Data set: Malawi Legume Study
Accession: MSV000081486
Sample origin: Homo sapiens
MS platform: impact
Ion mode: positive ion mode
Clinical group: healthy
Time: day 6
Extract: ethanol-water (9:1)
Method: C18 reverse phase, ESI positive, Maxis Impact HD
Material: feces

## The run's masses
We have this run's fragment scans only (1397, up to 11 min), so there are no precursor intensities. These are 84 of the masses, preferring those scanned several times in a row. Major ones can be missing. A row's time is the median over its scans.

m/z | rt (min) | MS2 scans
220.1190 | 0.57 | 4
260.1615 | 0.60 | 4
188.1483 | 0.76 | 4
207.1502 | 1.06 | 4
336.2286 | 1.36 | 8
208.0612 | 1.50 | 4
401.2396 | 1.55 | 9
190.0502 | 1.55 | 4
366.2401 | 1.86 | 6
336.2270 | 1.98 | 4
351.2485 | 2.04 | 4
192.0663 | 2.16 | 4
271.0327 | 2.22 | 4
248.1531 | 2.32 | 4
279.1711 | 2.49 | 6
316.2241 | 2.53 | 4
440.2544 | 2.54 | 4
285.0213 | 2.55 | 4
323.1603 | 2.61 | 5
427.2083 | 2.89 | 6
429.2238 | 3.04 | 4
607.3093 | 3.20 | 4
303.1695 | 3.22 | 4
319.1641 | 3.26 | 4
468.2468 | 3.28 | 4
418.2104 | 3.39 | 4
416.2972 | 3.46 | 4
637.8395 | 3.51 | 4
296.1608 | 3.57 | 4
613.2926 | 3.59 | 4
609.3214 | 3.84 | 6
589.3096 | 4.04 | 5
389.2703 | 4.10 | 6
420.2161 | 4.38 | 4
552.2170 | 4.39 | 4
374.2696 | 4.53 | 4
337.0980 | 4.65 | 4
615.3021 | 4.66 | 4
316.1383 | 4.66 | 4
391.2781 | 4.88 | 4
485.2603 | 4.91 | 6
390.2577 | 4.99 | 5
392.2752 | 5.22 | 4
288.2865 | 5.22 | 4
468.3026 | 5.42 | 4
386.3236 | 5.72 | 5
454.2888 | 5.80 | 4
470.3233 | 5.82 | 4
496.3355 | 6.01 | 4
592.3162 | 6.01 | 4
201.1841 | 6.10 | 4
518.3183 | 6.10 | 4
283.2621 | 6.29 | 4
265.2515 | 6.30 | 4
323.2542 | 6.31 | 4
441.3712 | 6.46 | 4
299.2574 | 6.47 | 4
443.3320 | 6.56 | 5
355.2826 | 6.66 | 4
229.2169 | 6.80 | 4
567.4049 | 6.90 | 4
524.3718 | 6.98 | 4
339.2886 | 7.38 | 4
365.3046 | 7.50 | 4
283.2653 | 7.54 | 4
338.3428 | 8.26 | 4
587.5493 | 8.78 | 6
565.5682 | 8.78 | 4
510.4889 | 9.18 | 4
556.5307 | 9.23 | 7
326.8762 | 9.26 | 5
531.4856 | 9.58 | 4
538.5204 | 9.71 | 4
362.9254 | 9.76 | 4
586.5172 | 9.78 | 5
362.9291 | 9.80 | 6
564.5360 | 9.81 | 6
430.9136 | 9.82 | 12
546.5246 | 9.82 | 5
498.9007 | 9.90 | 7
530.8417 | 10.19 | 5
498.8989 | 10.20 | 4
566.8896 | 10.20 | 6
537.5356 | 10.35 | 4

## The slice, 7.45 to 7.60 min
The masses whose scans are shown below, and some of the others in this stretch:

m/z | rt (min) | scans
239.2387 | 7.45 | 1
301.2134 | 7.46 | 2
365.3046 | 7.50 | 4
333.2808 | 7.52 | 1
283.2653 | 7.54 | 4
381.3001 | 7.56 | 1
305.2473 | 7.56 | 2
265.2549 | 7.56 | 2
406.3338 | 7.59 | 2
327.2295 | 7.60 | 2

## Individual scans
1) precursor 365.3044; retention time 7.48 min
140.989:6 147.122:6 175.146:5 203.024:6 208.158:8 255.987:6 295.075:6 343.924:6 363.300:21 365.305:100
Best ion formula, uncertain: C23H41O3+. This scan alone may not settle the call.

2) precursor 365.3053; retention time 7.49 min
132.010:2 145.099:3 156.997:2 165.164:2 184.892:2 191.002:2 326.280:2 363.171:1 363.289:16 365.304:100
Best ion formula, uncertain: C23H41O3+.

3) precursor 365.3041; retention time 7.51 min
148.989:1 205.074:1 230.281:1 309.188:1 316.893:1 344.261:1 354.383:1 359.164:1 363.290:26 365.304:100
Best ion formula, uncertain: C23H41O3+. This scan alone may not settle the call.

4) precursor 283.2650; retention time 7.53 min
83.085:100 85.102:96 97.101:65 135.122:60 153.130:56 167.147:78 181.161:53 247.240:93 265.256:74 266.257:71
Best ion formula, uncertain: C18H35O2+. Some main peaks are unassigned, so the spectrum may be mixed.

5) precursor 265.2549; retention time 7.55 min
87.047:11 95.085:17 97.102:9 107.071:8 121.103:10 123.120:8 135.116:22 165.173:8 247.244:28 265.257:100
Mass differences fit H2O to 247.244. Fragments with one fitting formula: 97.102 C7H13+. No formula scored well. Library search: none.

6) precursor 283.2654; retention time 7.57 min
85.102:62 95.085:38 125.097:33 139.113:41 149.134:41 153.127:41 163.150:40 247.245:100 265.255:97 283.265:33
Ion formula C18H35O2+; adduct and structure open. (p = 1.00).
Peaks: 85.102 C6H13+; 95.085 C7H11+; 125.097 C8H13O+; 149.134 C11H17+; 153.127 C10H17O+; 283.265 precursor

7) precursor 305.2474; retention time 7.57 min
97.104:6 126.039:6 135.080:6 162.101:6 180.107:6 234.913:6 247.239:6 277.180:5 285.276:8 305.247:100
Best ion formula, uncertain: C20H33O2+. This scan alone may not settle the call.

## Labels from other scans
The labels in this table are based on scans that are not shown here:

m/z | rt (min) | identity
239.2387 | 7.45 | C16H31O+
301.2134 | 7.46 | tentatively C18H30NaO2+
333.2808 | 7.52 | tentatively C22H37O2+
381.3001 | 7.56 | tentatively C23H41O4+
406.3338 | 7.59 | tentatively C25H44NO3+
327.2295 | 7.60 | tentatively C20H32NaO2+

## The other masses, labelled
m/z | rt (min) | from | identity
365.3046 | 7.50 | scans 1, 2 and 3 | tentatively C23H41O3+
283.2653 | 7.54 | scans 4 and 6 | tentatively C18H35O2+ (the spectrum may be mixed)
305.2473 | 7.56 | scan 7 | tentatively C20H33O2+
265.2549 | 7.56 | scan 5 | unlabelled